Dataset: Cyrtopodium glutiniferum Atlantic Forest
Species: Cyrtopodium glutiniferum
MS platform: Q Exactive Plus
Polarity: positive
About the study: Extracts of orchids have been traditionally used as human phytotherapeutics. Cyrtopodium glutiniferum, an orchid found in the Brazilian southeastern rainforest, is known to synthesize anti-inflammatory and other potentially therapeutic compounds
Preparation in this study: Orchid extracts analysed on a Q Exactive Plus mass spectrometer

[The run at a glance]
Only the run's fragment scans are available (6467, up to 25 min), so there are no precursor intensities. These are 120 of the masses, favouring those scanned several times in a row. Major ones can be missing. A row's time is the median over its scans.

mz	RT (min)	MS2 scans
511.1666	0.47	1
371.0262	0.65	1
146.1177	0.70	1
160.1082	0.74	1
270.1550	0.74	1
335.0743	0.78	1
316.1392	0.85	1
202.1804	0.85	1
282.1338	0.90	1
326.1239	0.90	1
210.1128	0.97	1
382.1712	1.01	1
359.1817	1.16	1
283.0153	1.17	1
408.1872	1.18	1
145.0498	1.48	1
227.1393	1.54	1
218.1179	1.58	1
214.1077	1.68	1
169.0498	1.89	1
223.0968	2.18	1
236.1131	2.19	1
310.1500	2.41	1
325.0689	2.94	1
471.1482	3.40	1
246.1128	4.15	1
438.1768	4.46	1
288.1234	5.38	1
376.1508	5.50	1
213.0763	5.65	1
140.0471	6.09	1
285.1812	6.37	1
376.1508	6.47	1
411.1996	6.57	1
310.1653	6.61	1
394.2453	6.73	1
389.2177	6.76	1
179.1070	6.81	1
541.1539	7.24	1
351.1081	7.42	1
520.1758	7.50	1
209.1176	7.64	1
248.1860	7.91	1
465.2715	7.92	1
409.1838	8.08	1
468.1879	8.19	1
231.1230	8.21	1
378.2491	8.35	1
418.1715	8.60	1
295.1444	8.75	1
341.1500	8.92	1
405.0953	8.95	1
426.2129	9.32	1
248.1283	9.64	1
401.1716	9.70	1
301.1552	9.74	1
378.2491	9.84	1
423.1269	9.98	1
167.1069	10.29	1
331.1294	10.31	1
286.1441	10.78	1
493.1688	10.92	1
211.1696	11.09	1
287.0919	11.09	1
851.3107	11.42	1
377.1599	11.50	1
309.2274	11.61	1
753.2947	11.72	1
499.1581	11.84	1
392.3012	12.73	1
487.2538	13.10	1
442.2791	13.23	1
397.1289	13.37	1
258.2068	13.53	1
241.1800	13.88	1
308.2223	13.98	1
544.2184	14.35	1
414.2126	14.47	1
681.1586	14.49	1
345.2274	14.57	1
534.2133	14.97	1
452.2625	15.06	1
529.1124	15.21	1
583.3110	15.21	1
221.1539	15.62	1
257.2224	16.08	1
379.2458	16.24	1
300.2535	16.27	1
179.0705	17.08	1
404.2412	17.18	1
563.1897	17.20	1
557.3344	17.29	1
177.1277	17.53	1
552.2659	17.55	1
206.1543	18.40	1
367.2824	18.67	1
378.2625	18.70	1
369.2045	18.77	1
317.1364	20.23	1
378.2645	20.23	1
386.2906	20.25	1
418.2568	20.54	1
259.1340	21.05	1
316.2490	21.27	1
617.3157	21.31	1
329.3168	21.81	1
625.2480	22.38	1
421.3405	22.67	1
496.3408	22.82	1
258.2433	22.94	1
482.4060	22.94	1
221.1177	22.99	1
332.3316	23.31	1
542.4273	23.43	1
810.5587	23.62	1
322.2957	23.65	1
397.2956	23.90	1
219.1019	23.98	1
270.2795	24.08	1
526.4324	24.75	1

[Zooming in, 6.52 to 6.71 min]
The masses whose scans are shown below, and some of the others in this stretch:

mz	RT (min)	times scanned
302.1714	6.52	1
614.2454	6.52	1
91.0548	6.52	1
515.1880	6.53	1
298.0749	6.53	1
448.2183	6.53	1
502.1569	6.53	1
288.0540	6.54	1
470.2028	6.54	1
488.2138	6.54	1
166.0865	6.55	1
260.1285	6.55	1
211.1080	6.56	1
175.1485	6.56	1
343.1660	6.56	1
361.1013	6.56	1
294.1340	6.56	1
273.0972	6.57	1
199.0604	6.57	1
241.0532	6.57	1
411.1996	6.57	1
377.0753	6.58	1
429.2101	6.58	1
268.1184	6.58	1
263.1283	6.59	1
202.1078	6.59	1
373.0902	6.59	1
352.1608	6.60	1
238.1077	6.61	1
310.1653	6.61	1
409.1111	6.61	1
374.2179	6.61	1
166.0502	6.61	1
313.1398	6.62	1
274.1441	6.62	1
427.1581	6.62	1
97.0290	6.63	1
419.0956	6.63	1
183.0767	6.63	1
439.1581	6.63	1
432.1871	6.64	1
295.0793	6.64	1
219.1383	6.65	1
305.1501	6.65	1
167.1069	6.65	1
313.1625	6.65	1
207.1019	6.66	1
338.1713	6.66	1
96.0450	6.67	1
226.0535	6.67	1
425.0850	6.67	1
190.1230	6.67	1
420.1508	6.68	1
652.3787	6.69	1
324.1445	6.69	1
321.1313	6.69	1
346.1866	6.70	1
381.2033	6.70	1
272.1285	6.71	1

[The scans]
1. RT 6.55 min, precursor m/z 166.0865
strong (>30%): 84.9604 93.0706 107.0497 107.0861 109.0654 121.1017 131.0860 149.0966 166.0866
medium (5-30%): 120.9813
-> Assigned ions: 109.0654 C7H9O+, 107.0861 C8H11+, 107.0497 C7H7O+, 93.0706 C7H9+. Likely formula C9H11NO2 ([M+H]+, ion C9H12NO2+).

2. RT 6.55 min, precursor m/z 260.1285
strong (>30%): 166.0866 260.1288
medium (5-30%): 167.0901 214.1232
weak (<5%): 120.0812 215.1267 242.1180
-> Peaks explained: 214.1232 C14H16NO+, 166.0866 C9H12NO2+, 120.0812 C8H10N+. Likely formula C15H17NO3 ([M+H]+, ion C15H18NO3+).

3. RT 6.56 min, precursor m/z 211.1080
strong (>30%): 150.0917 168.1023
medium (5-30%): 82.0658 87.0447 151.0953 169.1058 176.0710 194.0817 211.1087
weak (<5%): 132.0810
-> Fragments: 168.1023 C9H14NO2+, 150.0917 C9H12NO+, 87.0447 C4H7O2+, 82.0658 C5H8N+. Likely formula C10H14N2O3 ([M+H]+, ion C10H15N2O3+).

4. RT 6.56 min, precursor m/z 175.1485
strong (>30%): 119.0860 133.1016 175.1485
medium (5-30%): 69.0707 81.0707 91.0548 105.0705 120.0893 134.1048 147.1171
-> Assigned product ions: 133.1016 C10H13+, 119.0860 C9H11+, 105.0705 C8H9+. Composition C13H19+; not identified further.
Structure candidates for C13H20O [M+H-H2O]+, most likely first:
- 2,5,5-trimethyl-1,3,6,7-tetrahydronaphthalen-2-ol, CC1(O)CC=C2C(=CCCC2(C)C)C1, p=12%
- CC1=CC2=CC(O)CC(C)(C)C2CC1 (in silico), p=3%
- none of these, p=85%

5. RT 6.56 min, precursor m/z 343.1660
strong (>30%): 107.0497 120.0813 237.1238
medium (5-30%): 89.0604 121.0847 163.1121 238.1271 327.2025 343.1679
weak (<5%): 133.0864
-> Peaks explained: 237.1238 C12H17N2O3+, 120.0813 C8H10N+. Likely formula C19H22N2O4 ([M+H]+, ion C19H23N2O4+). Class: Carboxylic acids and derivatives.

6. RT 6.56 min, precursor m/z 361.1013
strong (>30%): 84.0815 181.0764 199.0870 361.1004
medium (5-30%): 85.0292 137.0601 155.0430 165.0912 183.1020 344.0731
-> Assigned product ions: 199.0870 C12H11N2O+, 181.0764 C12H9N2+. Likely formula C15H18N2O7 ([M+Na]+, ion C15H18N2NaO7+).

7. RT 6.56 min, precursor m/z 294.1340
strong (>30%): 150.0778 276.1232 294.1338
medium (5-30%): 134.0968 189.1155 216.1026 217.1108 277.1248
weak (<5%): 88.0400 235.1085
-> Fragments: 216.1026 C13H14NO2+, 150.0778 C5H12NO4+. Composition C15H20NO5+; not identified further.

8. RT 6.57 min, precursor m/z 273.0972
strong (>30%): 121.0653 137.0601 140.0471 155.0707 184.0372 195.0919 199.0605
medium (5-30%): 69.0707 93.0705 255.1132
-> Fragments: 199.0605 C9H11O5+, 155.0707 C8H11O3+, 137.0601 C8H9O2+, 121.0653 C8H9O+, 93.0705 C7H9+, 69.0707 C5H9+. Likely formula C12H16O7 ([M+H]+, ion C12H17O7+).
Structure candidates for C12H16O7 [M+H]+, most likely first:
- 2,3-dihydroxypropyl 4-hydroxy-3,5-dimethoxybenzoate, COc1cc(C(=O)OCC(O)CO)cc(OC)c1O, p=8%
- COc1cc(C(=O)OC(CO)CO)cc(OC)c1O, p=3%
- none of these, p=89%

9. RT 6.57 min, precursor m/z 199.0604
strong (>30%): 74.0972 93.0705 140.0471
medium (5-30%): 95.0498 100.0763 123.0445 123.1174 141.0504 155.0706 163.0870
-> Likely formula C9H10O5 ([M+H]+, ion C9H11O5+).
Structure candidates for C9H10O5 [M+H]+, most likely first:
- Syringic acid, COc1cc(C(=O)O)cc(OC)c1O, p=16%
- 3-Hydroxy-4,5-dimethoxybenzoic acid, COc1cc(C(=O)O)cc(O)c1OC, p=12%
- none of these, p=72%

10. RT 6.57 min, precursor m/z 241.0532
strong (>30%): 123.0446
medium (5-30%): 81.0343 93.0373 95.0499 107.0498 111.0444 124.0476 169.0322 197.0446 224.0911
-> Best ion formula, uncertain: C11H13O4S+. This ion alone may not settle the call.

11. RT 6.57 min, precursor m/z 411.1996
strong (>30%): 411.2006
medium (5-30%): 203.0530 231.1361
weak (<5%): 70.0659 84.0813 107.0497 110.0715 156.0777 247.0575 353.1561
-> Neutral losses: C6H12O6 to 231.1361. Fragments with one fitting formula: 156.0777 C6H10N3O2+, 110.0715 C5H8N3+, 107.0497 C7H7O+, 84.0813 C5H10N+, 70.0659 C4H8N+.

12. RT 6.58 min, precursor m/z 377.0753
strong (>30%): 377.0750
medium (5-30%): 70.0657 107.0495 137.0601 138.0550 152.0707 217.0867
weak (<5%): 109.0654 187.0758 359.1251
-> Elutes with scan 6, and the two masses fit one molecule, C15H18N2O7, as [M+Na]+ there and [M+K]+ here. From this scan alone: Fragments with one fitting formula: 109.0654 C7H9O+, 107.0495 C7H7O+, 70.0657 C4H8N+.

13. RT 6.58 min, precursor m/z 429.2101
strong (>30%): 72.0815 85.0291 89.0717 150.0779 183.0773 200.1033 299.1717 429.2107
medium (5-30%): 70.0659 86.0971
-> Fragments with one fitting formula: 150.0779 C6H8N5+, 89.0717 C3H9N2O+, 86.0971 C5H12N+, 85.0291 C4H5O2+, 72.0815 C4H10N+.

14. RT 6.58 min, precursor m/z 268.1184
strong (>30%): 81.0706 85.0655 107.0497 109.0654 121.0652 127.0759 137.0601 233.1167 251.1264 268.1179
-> Likely formula C13H17NO5 ([M+H]+, ion C13H18NO5+).

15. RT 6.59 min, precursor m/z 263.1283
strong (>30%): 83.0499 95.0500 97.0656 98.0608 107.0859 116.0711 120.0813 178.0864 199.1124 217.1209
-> Neutral losses: CH2O2 + H2O to 199.1124. Fragments with one fitting formula: 120.0813 C8H10N+, 116.0711 C5H10NO2+, 98.0608 C5H8NO+, 95.0500 C6H7O+, 83.0499 C5H7O+.

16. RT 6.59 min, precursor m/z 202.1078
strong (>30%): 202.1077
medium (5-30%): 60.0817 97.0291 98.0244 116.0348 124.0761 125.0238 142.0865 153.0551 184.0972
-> Neutral losses: H2O to 184.0972, C2H4O2 to 142.0865. Fragments with one fitting formula: 124.0761 C7H10NO+, 116.0348 C4H6NO3+, 98.0244 C4H4NO2+, 97.0291 C5H5O2+.

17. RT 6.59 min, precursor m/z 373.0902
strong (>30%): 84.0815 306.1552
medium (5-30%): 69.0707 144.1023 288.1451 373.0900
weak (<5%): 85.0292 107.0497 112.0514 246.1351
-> Fragments with one fitting formula: 144.1023 C7H14NO2+, 84.0815 C5H10N+.

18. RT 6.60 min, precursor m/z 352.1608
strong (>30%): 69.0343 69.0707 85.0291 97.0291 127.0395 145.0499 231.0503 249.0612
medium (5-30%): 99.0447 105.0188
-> Peaks explained: 249.0612 C9H13O8+, 145.0499 C6H9O4+, 127.0395 C6H7O3+, 69.0707 C5H9+. Likely formula C14H22O9 ([M+NH4]+, ion C14H26NO9+).
Structure candidates for C14H22O9 [M+NH4]+, most likely first:
- CC(C)=CCOC1OC(COC(=O)CC(=O)O)C(O)C(O)C1O (in silico), p=10%
- C=CC(C)(C)OC1OC(COC(=O)CC(=O)O)C(O)C(O)C1O (in silico), p=4%
- none of these, p=86%

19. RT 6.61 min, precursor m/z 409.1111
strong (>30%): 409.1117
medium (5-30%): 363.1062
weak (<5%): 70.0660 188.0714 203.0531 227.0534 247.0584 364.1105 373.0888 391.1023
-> Neutral losses: CH2O2 to 363.1062. Fragment formulas: 363.1062 C16H20NaO8+, 247.0584 C11H12NaO5+, 227.0534 C8H12NaO6+, 203.0531 C6H12NaO6+. Likely formula C17H22O10 ([M+Na]+, ion C17H22NaO10+).

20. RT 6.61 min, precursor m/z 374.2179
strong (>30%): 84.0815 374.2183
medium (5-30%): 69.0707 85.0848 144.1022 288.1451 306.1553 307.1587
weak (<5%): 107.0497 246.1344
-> Neutral losses: C5H8 to 306.1553. Fragment formulas: 306.1553 C13H24NO7+, 144.1022 C7H14NO2+, 84.0815 C5H10N+, 69.0707 C5H9+. Best ion formula, uncertain: C18H32NO7+.

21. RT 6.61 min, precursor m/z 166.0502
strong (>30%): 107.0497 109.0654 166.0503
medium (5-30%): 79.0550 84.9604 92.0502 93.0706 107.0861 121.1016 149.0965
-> Neutral losses: C2H2O3 to 92.0502. Best ion formula, uncertain: C8H8NO3+. A better scan would help confirm this. Much of the strong signal is not assigned to this ion.

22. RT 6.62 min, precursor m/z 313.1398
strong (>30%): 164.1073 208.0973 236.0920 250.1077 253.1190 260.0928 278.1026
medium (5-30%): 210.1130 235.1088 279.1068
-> Peaks explained: 253.1190 C12H17N2O4+, 236.0920 C12H14NO4+. Composition C14H21N2O6+; not identified further. Class: Carboxylic acids and derivatives.

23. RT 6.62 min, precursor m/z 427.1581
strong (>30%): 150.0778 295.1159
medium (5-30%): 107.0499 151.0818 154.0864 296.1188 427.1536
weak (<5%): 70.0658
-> Neutral losses: C5H8O4 to 295.1159. Peaks explained: 154.0864 C8H12NO2+, 150.0778 C6H8N5+, 107.0499 C7H7O+. Likely formula C16H22N6O8 ([M+H]+, ion C16H23N6O8+). Class: Purine nucleosides.
Structure candidates for C16H22N6O8 [M+H]+, most likely first:
- CC(O)C(NC(=O)N(C)c1ncnc2c1ncn2C1OC(CO)C(O)C1O)C(=O)O, p=51%
- CN(C(=O)NC1OCC(O)C1O)c1ncnc2c1ncn2C1OC(CO)C(O)C1O, p=3%
- none of these, p=46%

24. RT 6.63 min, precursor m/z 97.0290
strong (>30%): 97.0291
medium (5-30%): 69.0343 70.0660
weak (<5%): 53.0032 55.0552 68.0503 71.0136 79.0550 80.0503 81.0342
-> Neutral losses: CO to 69.0343. Fragments with one fitting formula: 81.0342 C5H5O+, 71.0136 C3H3O2+.

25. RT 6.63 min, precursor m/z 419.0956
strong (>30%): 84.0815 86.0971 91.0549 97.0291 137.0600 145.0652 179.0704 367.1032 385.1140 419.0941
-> Fragments with one fitting formula: 145.0652 C10H9O+, 97.0291 C5H5O2+, 91.0549 C7H7+, 86.0971 C5H12N+, 84.0815 C5H10N+.

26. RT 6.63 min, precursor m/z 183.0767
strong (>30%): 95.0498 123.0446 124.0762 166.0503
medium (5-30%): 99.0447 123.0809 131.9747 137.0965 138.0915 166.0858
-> Neutral losses: NH3 to 166.0503. Assigned ions: 166.0503 C8H8NO3+, 124.0762 C7H10NO+, 123.0446 C7H7O2+, 99.0447 C5H7O2+, 95.0498 C6H7O+. Best ion formula, uncertain: C8H11N2O3+.

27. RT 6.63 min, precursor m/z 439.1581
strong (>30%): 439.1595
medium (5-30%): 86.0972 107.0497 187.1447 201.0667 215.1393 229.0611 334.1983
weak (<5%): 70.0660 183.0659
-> Fragments with one fitting formula: 107.0497 C7H7O+, 86.0972 C5H12N+.

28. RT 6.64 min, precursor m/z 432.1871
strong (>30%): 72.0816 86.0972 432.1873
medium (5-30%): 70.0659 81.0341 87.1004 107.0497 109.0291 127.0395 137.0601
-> Fragments with one fitting formula: 127.0395 C6H7O3+, 109.0291 C6H5O2+, 107.0497 C7H7O+, 86.0972 C5H12N+, 70.0659 C4H8N+.

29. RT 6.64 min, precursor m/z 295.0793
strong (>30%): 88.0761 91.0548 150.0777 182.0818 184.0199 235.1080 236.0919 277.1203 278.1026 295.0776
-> Elutes with scan 8, and the two masses fit one molecule, C12H16O7, as [M+H]+ there and [M+Na]+ here. Going by this scan only: Fragments with one fitting formula: 150.0777 C6H8N5+, 91.0548 C7H7+, 88.0761 C4H10NO+.

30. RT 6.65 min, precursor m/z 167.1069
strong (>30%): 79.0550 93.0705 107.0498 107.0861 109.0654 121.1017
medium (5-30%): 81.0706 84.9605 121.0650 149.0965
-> Assigned ions: 109.0654 C7H9O+, 107.0861 C8H11+, 107.0498 C7H7O+, 93.0705 C7H9+. Composition C10H15O2+; not identified further.

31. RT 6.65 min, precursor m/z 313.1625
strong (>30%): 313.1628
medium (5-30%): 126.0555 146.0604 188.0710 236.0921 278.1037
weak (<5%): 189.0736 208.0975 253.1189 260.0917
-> Fragments with one fitting formula: 146.0604 C9H8NO+, 126.0555 C6H8NO2+.

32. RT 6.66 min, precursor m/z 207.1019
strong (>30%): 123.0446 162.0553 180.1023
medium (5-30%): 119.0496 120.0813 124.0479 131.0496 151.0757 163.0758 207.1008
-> Peaks explained: 163.0758 C10H11O2+, 151.0757 C9H11O2+, 123.0446 C7H7O2+. Composition C12H15O3+; not identified further. May be an in-source fragment.

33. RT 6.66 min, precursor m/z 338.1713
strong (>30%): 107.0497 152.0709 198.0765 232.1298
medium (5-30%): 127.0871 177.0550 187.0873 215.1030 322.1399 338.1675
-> Fragment formulas: 232.1298 C9H18N3O4+, 198.0765 C9H12NO4+, 152.0709 C8H10NO2+, 107.0497 C7H7O+. Likely formula C16H23N3O5 ([M+H]+, ion C16H24N3O5+). Class: Carboxylic acids and derivatives.

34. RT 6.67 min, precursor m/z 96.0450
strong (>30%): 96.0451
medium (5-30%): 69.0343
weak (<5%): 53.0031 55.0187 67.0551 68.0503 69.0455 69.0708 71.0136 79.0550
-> Neutral losses: HCN to 69.0343, CO to 68.0503.

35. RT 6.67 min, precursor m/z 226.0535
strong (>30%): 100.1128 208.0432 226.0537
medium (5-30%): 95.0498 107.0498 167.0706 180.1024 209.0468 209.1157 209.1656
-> Neutral losses: H2O to 208.0432. Fragments with one fitting formula: 107.0498 C7H7O+, 95.0498 C6H7O+.

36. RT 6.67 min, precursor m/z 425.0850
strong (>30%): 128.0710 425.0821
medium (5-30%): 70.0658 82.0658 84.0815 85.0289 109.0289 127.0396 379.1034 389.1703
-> Fragments with one fitting formula: 128.0710 C6H10NO2+, 127.0396 C6H7O3+, 109.0289 C6H5O2+, 84.0815 C5H10N+, 70.0658 C4H8N+.

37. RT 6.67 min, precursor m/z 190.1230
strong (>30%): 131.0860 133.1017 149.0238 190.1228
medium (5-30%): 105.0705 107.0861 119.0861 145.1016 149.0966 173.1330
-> Neutral losses: CH3NO to 145.1016. Assigned ions: 149.0966 C10H13O+, 145.1016 C11H13+, 133.1017 C10H13+, 131.0860 C10H11+, 119.0861 C9H11+, 105.0705 C8H9+. Best ion formula, uncertain: C12H16NO+.

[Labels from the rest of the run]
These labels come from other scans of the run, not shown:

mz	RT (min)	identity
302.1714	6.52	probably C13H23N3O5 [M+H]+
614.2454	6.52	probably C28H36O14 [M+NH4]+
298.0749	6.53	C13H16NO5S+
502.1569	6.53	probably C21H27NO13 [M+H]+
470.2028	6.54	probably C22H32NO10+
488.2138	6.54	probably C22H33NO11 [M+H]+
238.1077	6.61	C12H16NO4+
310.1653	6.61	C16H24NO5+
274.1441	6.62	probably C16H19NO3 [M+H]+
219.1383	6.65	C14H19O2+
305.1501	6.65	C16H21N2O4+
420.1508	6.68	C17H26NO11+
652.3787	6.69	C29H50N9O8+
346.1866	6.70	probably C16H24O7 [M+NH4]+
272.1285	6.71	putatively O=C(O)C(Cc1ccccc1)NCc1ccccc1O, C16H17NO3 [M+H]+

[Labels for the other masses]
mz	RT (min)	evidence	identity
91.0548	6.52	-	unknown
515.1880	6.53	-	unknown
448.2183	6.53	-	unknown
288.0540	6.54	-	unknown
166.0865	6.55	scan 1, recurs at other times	probably C9H11NO2 [M+H]+ (perhaps background, or a peak's tail)
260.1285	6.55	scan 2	probably C15H17NO3 [M+H]+
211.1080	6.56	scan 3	probably C10H14N2O3 [M+H]+
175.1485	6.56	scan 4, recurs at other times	C13H19+ (perhaps background, or a peak's tail)
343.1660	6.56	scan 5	probably C19H22N2O4 [M+H]+
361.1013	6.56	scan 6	probably C15H18N2O7 [M+Na]+
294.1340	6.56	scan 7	C15H20NO5+
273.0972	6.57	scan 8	probably C12H16O7 [M+H]+
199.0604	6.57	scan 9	probably C9H10O5 [M+H]+
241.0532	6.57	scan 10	tentatively C11H13O4S+
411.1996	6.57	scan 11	unknown
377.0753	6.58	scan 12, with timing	probably [M+K]+ of the molecule that gives 361.1013 (C15H18N2O7)
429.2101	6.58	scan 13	unknown
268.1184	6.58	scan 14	probably C13H17NO5 [M+H]+
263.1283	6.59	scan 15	unknown
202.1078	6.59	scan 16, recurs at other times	unknown (perhaps background, or a peak's tail)
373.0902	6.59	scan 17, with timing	probably [M+K]+ of the molecule that gives 352.1608 (C14H22O9)
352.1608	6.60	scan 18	probably C14H22O9 [M+NH4]+
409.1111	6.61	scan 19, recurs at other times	probably C17H22O10 [M+Na]+ (perhaps background, or a peak's tail)
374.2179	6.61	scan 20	tentatively C18H32NO7+
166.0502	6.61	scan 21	tentatively C8H8NO3+ (the spectrum may be mixed)
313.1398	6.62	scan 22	C14H21N2O6+
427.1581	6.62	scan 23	probably C16H22N6O8 [M+H]+
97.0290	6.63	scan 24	unknown
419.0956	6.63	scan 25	unknown
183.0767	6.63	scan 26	tentatively C8H11N2O3+
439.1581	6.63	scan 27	unknown
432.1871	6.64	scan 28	unknown
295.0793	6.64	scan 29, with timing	probably [M+Na]+ of the molecule that gives 273.0972 (C12H16O7)
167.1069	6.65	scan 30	C10H15O2+
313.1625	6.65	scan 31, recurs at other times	unknown (perhaps background, or a peak's tail)
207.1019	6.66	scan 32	C12H15O3+
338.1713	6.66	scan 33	probably C16H23N3O5 [M+H]+
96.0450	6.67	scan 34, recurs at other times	unknown (perhaps background, or a peak's tail)
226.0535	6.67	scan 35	unknown
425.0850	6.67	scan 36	unknown
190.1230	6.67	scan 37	tentatively C12H16NO+
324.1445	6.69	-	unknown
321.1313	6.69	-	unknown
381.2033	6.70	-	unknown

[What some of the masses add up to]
- At 6.56 min, 2 masses probably come from one molecule, C15H18N2O7: 361.1013 [M+Na]+ and 377.0753 [M+K]+.
- At 6.57 min, 2 masses probably come from one molecule, C12H16O7: 273.0972 [M+H]+ and 295.0793 [M+Na]+.
- At 6.60 min, 2 masses probably come from one molecule, C14H22O9: 352.1608 [M+NH4]+ and 373.0902 [M+K]+.